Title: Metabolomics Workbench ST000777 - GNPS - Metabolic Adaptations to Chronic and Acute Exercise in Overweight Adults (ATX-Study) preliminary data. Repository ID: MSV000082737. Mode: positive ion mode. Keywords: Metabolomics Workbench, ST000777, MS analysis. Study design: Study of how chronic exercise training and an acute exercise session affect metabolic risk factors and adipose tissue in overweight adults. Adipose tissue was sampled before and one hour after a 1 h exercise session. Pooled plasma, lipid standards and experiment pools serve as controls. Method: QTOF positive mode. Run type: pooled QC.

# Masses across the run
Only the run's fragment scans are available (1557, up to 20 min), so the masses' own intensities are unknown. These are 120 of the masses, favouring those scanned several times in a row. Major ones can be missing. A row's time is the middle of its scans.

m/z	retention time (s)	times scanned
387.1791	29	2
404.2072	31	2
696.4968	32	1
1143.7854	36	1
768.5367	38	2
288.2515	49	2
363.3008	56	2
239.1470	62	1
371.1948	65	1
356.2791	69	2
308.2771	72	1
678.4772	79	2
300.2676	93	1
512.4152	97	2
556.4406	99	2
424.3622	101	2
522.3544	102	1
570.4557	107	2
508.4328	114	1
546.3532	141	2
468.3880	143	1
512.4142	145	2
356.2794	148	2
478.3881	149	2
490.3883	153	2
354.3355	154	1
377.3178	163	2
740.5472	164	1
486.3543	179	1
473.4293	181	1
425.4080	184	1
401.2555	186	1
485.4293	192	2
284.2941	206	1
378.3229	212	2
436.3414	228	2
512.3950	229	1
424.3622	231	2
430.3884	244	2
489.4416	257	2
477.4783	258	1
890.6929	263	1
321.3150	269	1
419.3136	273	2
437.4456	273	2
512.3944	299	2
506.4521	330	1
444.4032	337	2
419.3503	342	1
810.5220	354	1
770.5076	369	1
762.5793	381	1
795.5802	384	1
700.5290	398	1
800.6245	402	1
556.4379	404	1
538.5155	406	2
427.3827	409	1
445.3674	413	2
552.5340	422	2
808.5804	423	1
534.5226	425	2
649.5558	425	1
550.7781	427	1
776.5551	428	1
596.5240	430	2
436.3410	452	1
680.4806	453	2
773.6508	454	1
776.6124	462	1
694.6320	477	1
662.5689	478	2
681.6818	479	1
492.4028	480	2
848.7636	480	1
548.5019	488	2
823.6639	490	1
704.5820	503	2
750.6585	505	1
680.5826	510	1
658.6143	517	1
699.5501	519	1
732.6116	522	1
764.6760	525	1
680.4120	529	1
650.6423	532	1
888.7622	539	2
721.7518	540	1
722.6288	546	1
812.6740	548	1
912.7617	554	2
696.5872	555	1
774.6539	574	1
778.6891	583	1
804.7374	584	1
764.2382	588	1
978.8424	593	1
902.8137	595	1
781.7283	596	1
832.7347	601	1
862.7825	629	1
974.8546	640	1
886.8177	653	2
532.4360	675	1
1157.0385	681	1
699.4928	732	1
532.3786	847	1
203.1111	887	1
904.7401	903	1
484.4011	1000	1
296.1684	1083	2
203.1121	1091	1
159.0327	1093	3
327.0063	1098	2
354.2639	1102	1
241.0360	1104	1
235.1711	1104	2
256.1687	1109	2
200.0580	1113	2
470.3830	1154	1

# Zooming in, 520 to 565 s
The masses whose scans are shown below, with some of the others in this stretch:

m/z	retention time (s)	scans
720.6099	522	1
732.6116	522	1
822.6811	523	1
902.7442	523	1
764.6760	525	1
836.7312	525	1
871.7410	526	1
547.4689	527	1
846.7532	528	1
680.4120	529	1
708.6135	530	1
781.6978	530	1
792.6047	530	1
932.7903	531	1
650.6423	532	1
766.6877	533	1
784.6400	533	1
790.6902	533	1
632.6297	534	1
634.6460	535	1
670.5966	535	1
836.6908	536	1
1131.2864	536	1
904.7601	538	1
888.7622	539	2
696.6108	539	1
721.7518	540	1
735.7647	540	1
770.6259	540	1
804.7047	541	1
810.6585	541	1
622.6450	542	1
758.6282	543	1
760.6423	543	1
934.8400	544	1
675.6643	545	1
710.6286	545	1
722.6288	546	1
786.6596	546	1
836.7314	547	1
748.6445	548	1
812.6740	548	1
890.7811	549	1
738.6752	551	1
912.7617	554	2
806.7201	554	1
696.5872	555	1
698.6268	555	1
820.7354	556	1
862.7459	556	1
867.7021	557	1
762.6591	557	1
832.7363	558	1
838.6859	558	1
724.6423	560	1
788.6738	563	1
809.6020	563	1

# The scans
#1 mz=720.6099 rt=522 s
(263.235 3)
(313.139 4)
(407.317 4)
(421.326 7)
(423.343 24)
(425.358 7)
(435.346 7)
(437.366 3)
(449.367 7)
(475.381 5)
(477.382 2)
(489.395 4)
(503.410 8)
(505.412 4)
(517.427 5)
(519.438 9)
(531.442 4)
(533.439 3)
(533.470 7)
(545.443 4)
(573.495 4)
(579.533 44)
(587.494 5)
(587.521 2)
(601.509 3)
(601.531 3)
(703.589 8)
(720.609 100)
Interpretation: triacylglycerol; TG 41:3; C44H78O6; [M+NH4]+. Only the total of carbons and double bonds is known.
Peaks:
407.317: C25H43O4+
435.346: C27H47O4+
475.381: C30H51O4+
489.395: C31H53O4+
503.410: C32H55O4+
505.412: C31H55NO4+•
517.427: C33H57O4+
519.438: C33H59O4+
531.442: C34H59O4+
579.533: C37H71O4+
587.494: C37H65NO4+•
587.521: C42H67O+
601.531: C43H69O+
703.589: C44H79O6+ loss of NH3
720.609: C44H82NO6+ precursor

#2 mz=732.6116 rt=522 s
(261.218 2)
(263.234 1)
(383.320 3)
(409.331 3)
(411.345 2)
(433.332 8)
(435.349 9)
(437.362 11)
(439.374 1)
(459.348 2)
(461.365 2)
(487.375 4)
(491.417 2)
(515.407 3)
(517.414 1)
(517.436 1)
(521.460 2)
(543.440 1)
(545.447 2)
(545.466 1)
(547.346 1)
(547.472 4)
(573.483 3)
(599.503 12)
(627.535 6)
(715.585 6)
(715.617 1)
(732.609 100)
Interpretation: The ion is C45H82NO6+. (p = 0.96). Class: Glycerolipids.
Peaks:
383.320: C26H41NO+•
409.331: C25H45O4+
433.332: C27H45O4+
435.349: C27H47O4+
437.362: C27H49O4+
459.348: C29H47O4+
461.365: C29H49O4+
515.407: C33H55O4+
517.414: C32H55NO4+•
521.460: C33H61O4+
543.440: C35H59O4+
545.447: C34H59NO4+•
547.472: C35H63O4+
599.503: C39H67O4+
627.535: C41H71O4+
715.585: C45H79O6+ loss of NH3
732.609: C45H82NO6+ precursor

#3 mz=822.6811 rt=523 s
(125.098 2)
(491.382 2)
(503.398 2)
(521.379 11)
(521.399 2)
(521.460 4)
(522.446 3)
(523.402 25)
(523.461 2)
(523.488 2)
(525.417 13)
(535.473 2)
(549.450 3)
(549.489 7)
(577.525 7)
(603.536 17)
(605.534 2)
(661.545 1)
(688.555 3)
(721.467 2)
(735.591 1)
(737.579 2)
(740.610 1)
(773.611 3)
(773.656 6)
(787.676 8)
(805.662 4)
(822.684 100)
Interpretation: Ion formula probably C49H92NO8+. This scan alone may not settle the call. (p = 0.90).
Peaks:
521.460: C33H61O4+
523.402: C31H55O6+
525.417: C31H57O6+
535.473: C34H63O4+
549.450: C34H61O5+
549.489: C35H65O4+
603.536: C39H71O4+
605.534: C35H73O7+
773.656: C48H87NO6+•
822.684: C49H92NO8+ precursor

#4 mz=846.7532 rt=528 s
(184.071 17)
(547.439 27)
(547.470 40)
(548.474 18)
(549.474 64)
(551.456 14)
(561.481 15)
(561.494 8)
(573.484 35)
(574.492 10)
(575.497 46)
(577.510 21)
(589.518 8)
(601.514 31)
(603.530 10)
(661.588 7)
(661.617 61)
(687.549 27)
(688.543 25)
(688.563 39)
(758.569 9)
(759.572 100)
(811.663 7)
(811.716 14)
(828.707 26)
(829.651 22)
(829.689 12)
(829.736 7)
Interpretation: The ion is C53H100NO6+.

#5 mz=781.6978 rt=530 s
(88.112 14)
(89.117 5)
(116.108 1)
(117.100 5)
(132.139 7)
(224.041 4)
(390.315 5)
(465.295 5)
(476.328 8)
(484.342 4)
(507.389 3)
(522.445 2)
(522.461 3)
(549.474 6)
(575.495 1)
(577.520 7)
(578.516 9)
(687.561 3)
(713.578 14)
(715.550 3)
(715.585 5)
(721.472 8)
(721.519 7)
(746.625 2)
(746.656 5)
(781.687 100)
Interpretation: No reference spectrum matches. Formula: undetermined. Small ions: 132.139 C7H18NO+, 88.112 C5H14N+.

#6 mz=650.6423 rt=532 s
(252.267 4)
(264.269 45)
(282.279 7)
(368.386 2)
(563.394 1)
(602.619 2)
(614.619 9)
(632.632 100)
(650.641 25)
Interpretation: Lipid: Cer 18:1;O2/24:0 (C42H83NO3, [M+H]+). Double-bond positions are not determined.
Peaks:
264.269: C18H34N+
282.279: C18H36NO+
632.632: C42H82NO2+ loss of H2O
650.641: C42H84NO3+ precursor

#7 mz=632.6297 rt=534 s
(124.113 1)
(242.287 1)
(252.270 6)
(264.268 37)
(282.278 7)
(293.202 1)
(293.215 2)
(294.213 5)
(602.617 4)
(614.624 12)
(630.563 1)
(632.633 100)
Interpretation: Elutes with scan 6, and together they fit one molecule, C42H83NO3, as [M+H]+ there and [M+H-H2O]+ here. The ion is then C42H82NO2+.
Peaks:
264.268: C18H34N+
282.278: C18H36NO+
614.624: C42H80NO+ loss of H2O
632.633: C42H82NO2+ precursor

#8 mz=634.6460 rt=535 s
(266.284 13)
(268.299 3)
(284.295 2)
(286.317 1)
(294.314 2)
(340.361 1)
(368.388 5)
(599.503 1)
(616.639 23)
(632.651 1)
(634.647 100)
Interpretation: The ion is C42H84NO2+. (p = 1.00).
Peaks:
266.284: C18H36N+
268.299: C18H38N+
284.295: C18H38NO+
368.388: C24H50NO+
616.639: C42H82NO+ loss of H2O
634.647: C42H84NO2+ precursor

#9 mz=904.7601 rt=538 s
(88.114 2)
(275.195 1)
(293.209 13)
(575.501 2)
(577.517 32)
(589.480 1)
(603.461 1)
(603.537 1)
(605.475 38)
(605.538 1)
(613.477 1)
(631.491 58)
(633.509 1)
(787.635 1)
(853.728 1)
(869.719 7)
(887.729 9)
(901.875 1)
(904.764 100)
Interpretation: Tentative: TG 52:4;O2 (C55H98O8, [M+NH4]+). Only the total of carbons and double bonds is known.
Peaks:
577.517: C37H69O4+
603.461: C37H63O6+
605.475: C37H65O6+
631.491: C39H67O6+
904.764: C55H102NO8+ precursor

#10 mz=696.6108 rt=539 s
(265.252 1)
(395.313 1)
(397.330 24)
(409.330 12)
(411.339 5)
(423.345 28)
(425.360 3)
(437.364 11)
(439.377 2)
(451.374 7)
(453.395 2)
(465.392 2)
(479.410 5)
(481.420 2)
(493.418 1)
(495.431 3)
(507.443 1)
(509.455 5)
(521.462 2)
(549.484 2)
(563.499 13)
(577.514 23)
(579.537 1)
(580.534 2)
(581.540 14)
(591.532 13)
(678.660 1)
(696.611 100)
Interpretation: The ion is C42H82NO6+. (p = 0.93). Class: Glycerolipids.
Peaks:
265.252: C18H33O+
397.330: C24H45O4+
409.330: C25H45O4+
423.345: C26H47O4+
437.364: C27H49O4+
439.377: C27H51O4+
453.395: C28H53O4+
465.392: C29H53O4+
479.410: C30H55O4+
507.443: C32H59O4+
509.455: C32H61O4+
579.537: C37H71O4+
580.534: C36H70NO4+
591.532: C38H71O4+
696.611: C42H82NO6+ precursor

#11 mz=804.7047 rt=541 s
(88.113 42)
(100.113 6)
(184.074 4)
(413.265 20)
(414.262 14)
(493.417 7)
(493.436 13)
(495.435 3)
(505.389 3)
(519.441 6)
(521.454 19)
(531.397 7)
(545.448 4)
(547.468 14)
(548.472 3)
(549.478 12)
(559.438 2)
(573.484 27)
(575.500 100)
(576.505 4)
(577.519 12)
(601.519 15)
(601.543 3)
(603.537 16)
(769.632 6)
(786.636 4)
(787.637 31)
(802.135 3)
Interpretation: Level 4: C50H94NO6+.
Peaks:
519.441: C33H59O4+
549.478: C34H63NO4+•
577.519: C37H69O4+
601.519: C39H69O4+
603.537: C39H71O4+

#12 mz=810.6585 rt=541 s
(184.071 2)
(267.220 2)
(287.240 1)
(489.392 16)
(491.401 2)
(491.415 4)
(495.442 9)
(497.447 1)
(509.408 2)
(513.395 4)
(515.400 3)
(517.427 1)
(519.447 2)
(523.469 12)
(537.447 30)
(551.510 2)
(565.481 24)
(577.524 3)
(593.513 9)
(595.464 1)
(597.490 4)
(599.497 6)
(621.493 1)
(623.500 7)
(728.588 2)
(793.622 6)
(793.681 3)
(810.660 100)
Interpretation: The ion is C51H88NO6+. (p = 0.97).
Peaks:
489.392: C31H53O4+
491.415: C34H53NO+•
495.442: C31H59O4+
513.395: C33H53O4+
515.400: C32H53NO4+•
517.427: C33H57O4+
565.481: C35H65O5+
577.524: C40H67NO+•
593.513: C37H69O5+
597.490: C39H65O4+
810.660: C51H88NO6+ precursor

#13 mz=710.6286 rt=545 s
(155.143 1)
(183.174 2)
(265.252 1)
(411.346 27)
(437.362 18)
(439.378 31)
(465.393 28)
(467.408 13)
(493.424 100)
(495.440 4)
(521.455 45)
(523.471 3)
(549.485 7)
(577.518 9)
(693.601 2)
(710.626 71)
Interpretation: Lipid: TG 40:1 (C43H80O6, [M+NH4]+). Sum composition; the individual chains are not resolved.
Peaks:
411.346: C25H47O4+
437.362: C27H49O4+
439.378: C27H51O4+
465.393: C29H53O4+
467.408: C29H55O4+
493.424: C31H57O4+
521.455: C33H61O4+
549.485: C35H65O4+
577.518: C37H69O4+
710.626: C43H84NO6+ precursor

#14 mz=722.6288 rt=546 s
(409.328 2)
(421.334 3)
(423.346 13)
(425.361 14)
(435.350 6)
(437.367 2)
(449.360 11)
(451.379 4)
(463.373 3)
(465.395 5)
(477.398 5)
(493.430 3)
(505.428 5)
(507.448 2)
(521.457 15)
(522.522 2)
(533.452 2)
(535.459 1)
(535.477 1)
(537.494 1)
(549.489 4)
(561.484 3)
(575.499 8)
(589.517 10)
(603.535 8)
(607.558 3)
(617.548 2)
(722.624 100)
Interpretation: Level 3: TG 41:2 | C44H80O6 | [M+NH4]+. Sum composition; the individual chains are not resolved.
Peaks:
423.346: C26H47O4+
425.361: C26H49O4+
435.350: C27H47O4+
451.379: C28H51O4+
465.395: C29H53O4+
505.428: C32H57O4+
521.457: C33H61O4+
549.489: C35H65O4+
589.517: C38H69O4+
603.535: C39H71O4+
617.548: C40H73O4+
722.624: C44H84NO6+ precursor

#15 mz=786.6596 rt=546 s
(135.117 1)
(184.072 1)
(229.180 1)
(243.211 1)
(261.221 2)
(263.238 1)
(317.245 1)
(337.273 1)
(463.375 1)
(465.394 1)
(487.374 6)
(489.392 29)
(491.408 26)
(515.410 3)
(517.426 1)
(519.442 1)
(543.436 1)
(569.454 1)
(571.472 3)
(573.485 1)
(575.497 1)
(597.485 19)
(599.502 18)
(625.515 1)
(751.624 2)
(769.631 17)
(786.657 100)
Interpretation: Level 3: TG 46:5 | C49H84O6 | [M+NH4]+.
Peaks:
261.221: C18H29O+
489.392: C31H53O4+
491.408: C31H55O4+
515.410: C33H55O4+
569.454: C37H61O4+
571.472: C37H63O4+
597.485: C39H65O4+
599.502: C39H67O4+
751.624: C49H83O5+ loss of H2O + NH3
769.631: C49H85O6+ loss of NH3
786.657: C49H88NO6+ precursor

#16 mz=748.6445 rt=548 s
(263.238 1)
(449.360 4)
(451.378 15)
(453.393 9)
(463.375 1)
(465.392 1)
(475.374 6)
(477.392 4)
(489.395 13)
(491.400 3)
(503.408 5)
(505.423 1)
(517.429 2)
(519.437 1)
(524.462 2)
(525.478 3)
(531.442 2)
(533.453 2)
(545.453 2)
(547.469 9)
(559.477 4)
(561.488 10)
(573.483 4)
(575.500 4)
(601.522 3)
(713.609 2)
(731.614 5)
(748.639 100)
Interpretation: triacylglycerol; TG 43:3; C46H82O6; [M+NH4]+.
Peaks:
263.238: C18H31O+
451.378: C28H51O4+
453.393: C28H53O4+
465.392: C29H53O4+
477.392: C30H53O4+
489.395: C31H53O4+
503.408: C32H55O4+
505.423: C32H57O4+
531.442: C34H59O4+
561.488: C36H65O4+
601.522: C39H69O4+
713.609: C46H81O5+ loss of H2O + NH3
748.639: C46H86NO6+ precursor

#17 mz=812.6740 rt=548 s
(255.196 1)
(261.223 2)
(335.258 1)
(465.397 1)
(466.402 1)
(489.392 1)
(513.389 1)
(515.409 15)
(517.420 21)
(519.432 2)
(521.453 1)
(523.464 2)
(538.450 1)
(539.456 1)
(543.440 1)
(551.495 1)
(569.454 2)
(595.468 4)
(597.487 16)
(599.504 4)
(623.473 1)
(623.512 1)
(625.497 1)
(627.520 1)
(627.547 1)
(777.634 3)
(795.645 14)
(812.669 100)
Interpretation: triacylglycerol; TG 48:6; C51H86O6; [M+NH4]+.
Peaks:
489.392: C31H53O4+
515.409: C33H55O4+
538.450: C32H60NO5+
569.454: C37H61O4+
597.487: C39H65O4+
599.504: C39H67O4+
812.669: C51H90NO6+ precursor

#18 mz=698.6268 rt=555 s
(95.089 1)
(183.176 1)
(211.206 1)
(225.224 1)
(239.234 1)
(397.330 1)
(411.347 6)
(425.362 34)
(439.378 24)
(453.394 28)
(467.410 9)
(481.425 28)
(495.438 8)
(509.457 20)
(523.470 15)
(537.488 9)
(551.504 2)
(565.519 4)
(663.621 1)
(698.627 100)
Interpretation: Lipid: TG 39:0 (C42H80O6, [M+NH4]+).
Peaks:
397.330: C24H45O4+
411.347: C25H47O4+
425.362: C26H49O4+
439.378: C27H51O4+
453.394: C28H53O4+
467.410: C29H55O4+
481.425: C30H57O4+
509.457: C32H61O4+
523.470: C33H63O4+
537.488: C34H65O4+
551.504: C35H67O4+
565.519: C36H69O4+
698.627: C42H84NO6+ precursor

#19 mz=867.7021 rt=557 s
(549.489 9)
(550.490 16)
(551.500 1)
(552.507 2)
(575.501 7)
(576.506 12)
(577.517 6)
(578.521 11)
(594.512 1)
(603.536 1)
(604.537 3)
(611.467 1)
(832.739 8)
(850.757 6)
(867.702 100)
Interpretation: The ion is C53H96NaO7+. Another ion of the same compound would help confirm this.

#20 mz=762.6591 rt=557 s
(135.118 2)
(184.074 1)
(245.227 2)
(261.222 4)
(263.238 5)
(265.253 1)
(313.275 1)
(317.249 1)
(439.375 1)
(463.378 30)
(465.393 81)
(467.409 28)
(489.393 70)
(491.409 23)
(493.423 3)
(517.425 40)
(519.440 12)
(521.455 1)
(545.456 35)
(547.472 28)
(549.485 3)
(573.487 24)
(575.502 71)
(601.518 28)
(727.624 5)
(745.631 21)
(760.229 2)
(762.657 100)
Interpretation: Lipid: TG 44:3 (C47H84O6, [M+NH4]+).
Peaks:
261.222: C18H29O+
263.238: C18H31O+
463.378: C29H51O4+
465.393: C29H53O4+
467.409: C29H55O4+
489.393: C31H53O4+
491.409: C31H55O4+
517.425: C33H57O4+
519.440: C33H59O4+
545.456: C35H61O4+
547.472: C35H63O4+
573.487: C37H65O4+
575.502: C37H67O4+
601.518: C39H69O4+
727.624: C47H83O5+ loss of H2O + NH3
745.631: C47H85O6+ loss of NH3
762.657: C47H88NO6+ precursor

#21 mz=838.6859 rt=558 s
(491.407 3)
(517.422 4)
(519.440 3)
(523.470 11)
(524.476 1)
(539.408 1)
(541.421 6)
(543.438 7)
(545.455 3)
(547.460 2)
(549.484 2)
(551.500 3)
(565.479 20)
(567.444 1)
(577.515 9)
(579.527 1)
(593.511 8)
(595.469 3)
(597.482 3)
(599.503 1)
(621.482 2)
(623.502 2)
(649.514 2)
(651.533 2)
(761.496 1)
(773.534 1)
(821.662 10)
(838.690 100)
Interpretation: [M+NH4]+ of TG 50:7, C53H88O6 (rule-based lipid annotation). Only the total of carbons and double bonds is known.
Peaks:
491.407: C31H55O4+
519.440: C33H59O4+
523.470: C33H63O4+
539.408: C35H55O4+
543.438: C35H59O4+
545.455: C35H61O4+
567.444: C37H59O4+
593.511: C37H69O5+
595.469: C39H63O4+
599.503: C39H67O4+
623.502: C41H67O4+
651.533: C43H71O4+
821.662: C53H89O6+ loss of NH3
838.690: C53H92NO6+ precursor

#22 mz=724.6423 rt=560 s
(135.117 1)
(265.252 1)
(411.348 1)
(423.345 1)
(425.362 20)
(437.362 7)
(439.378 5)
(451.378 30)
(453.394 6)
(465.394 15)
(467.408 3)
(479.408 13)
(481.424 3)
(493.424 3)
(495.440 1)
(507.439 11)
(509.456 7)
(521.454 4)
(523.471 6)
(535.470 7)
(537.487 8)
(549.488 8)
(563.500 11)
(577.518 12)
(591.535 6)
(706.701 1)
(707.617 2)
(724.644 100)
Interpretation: Level 3: TG 41:1 | C44H82O6 | [M+NH4]+.
Peaks:
425.362: C26H49O4+
437.362: C27H49O4+
439.378: C27H51O4+
451.378: C28H51O4+
453.394: C28H53O4+
465.394: C29H53O4+
467.408: C29H55O4+
479.408: C30H55O4+
481.424: C30H57O4+
493.424: C31H57O4+
495.440: C31H59O4+
507.439: C32H59O4+
509.456: C32H61O4+
521.454: C33H61O4+
523.471: C33H63O4+
535.470: C34H63O4+
537.487: C34H65O4+
549.488: C35H65O4+
577.518: C37H69O4+
591.535: C38H71O4+
707.617: C44H83O6+ loss of NH3
724.644: C44H86NO6+ precursor

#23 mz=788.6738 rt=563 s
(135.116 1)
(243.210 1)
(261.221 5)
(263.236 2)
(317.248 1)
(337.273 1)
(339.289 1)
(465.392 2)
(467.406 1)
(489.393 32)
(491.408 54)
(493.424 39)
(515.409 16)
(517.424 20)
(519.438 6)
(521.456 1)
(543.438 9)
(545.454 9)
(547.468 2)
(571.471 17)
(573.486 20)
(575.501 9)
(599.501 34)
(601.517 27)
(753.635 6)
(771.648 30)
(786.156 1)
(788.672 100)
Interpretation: triacylglycerol; TG 46:4; C49H86O6; [M+NH4]+.
Peaks:
261.221: C18H29O+
489.393: C31H53O4+
491.408: C31H55O4+
493.424: C31H57O4+
515.409: C33H55O4+
517.424: C33H57O4+
519.438: C33H59O4+
543.438: C35H59O4+
545.454: C35H61O4+
571.471: C37H63O4+
573.486: C37H65O4+
575.501: C37H67O4+
599.501: C39H67O4+
601.517: C39H69O4+
771.648: C49H87O6+ loss of NH3
788.672: C49H90NO6+ precursor

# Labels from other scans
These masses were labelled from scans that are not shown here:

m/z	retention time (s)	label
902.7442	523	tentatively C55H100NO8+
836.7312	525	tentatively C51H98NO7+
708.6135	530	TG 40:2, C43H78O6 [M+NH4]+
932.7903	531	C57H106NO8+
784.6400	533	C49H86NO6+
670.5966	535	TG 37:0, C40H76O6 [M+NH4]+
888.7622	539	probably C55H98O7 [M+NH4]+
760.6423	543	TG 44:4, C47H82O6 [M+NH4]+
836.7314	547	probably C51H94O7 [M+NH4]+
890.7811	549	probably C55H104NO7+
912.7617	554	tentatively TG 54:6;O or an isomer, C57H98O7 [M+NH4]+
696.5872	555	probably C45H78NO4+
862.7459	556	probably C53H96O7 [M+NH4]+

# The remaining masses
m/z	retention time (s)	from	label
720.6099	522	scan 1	TG 41:3, C44H78O6 [M+NH4]+
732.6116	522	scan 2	C45H82NO6+
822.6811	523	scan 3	tentatively C49H92NO8+
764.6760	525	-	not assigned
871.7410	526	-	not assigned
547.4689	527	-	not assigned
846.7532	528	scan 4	probably C53H100NO6+
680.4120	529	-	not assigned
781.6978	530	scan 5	not assigned
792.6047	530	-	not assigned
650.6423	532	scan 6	Cer 18:1;O2/24:0, C42H83NO3 [M+H]+
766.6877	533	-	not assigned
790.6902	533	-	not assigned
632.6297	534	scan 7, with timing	probably [M+H-H2O]+ of the molecule that gives 650.6423 (Cer 18:1;O2/24:0)
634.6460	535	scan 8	C42H84NO2+
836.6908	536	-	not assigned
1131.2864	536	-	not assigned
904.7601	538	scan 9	tentatively TG 52:4;O2 or an isomer, C55H98O8 [M+NH4]+
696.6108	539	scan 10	C42H82NO6+
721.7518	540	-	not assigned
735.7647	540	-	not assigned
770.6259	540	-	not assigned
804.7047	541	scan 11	C50H94NO6+
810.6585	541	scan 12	C51H88NO6+
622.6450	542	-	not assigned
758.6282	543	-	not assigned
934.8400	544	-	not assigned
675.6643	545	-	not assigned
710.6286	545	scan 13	TG 40:1, C43H80O6 [M+NH4]+
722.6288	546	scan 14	TG 41:2, C44H80O6 [M+NH4]+
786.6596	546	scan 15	TG 46:5, C49H84O6 [M+NH4]+
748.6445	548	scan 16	TG 43:3, C46H82O6 [M+NH4]+
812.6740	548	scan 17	TG 48:6, C51H86O6 [M+NH4]+
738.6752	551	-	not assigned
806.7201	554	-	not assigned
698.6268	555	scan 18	TG 39:0, C42H80O6 [M+NH4]+
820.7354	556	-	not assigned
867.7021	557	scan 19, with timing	probably [M+Na]+ of the molecule that gives 862.7459 (C53H96O7)
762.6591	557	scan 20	TG 44:3, C47H84O6 [M+NH4]+
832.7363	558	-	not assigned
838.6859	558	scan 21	TG 50:7, C53H88O6 [M+NH4]+
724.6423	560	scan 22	TG 41:1, C44H82O6 [M+NH4]+
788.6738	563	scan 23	TG 46:4, C49H86O6 [M+NH4]+
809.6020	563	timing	probably [M+K]+ of the molecule that gives 788.6738 (TG 46:4)

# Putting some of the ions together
- At 532 s, 2 masses probably come from one molecule, Cer 18:1;O2/24:0 (C42H83NO3): 650.6423 [M+H]+ and 632.6297 [M+H-H2O]+.
- At 556 s, 2 masses probably come from one molecule, C53H96O7: 862.7459 [M+NH4]+ and 867.7021 [M+Na]+.
- At 563 s, 2 masses probably come from one molecule, TG 46:4 (C49H86O6): 788.6738 [M+NH4]+ and 809.6020 [M+K]+.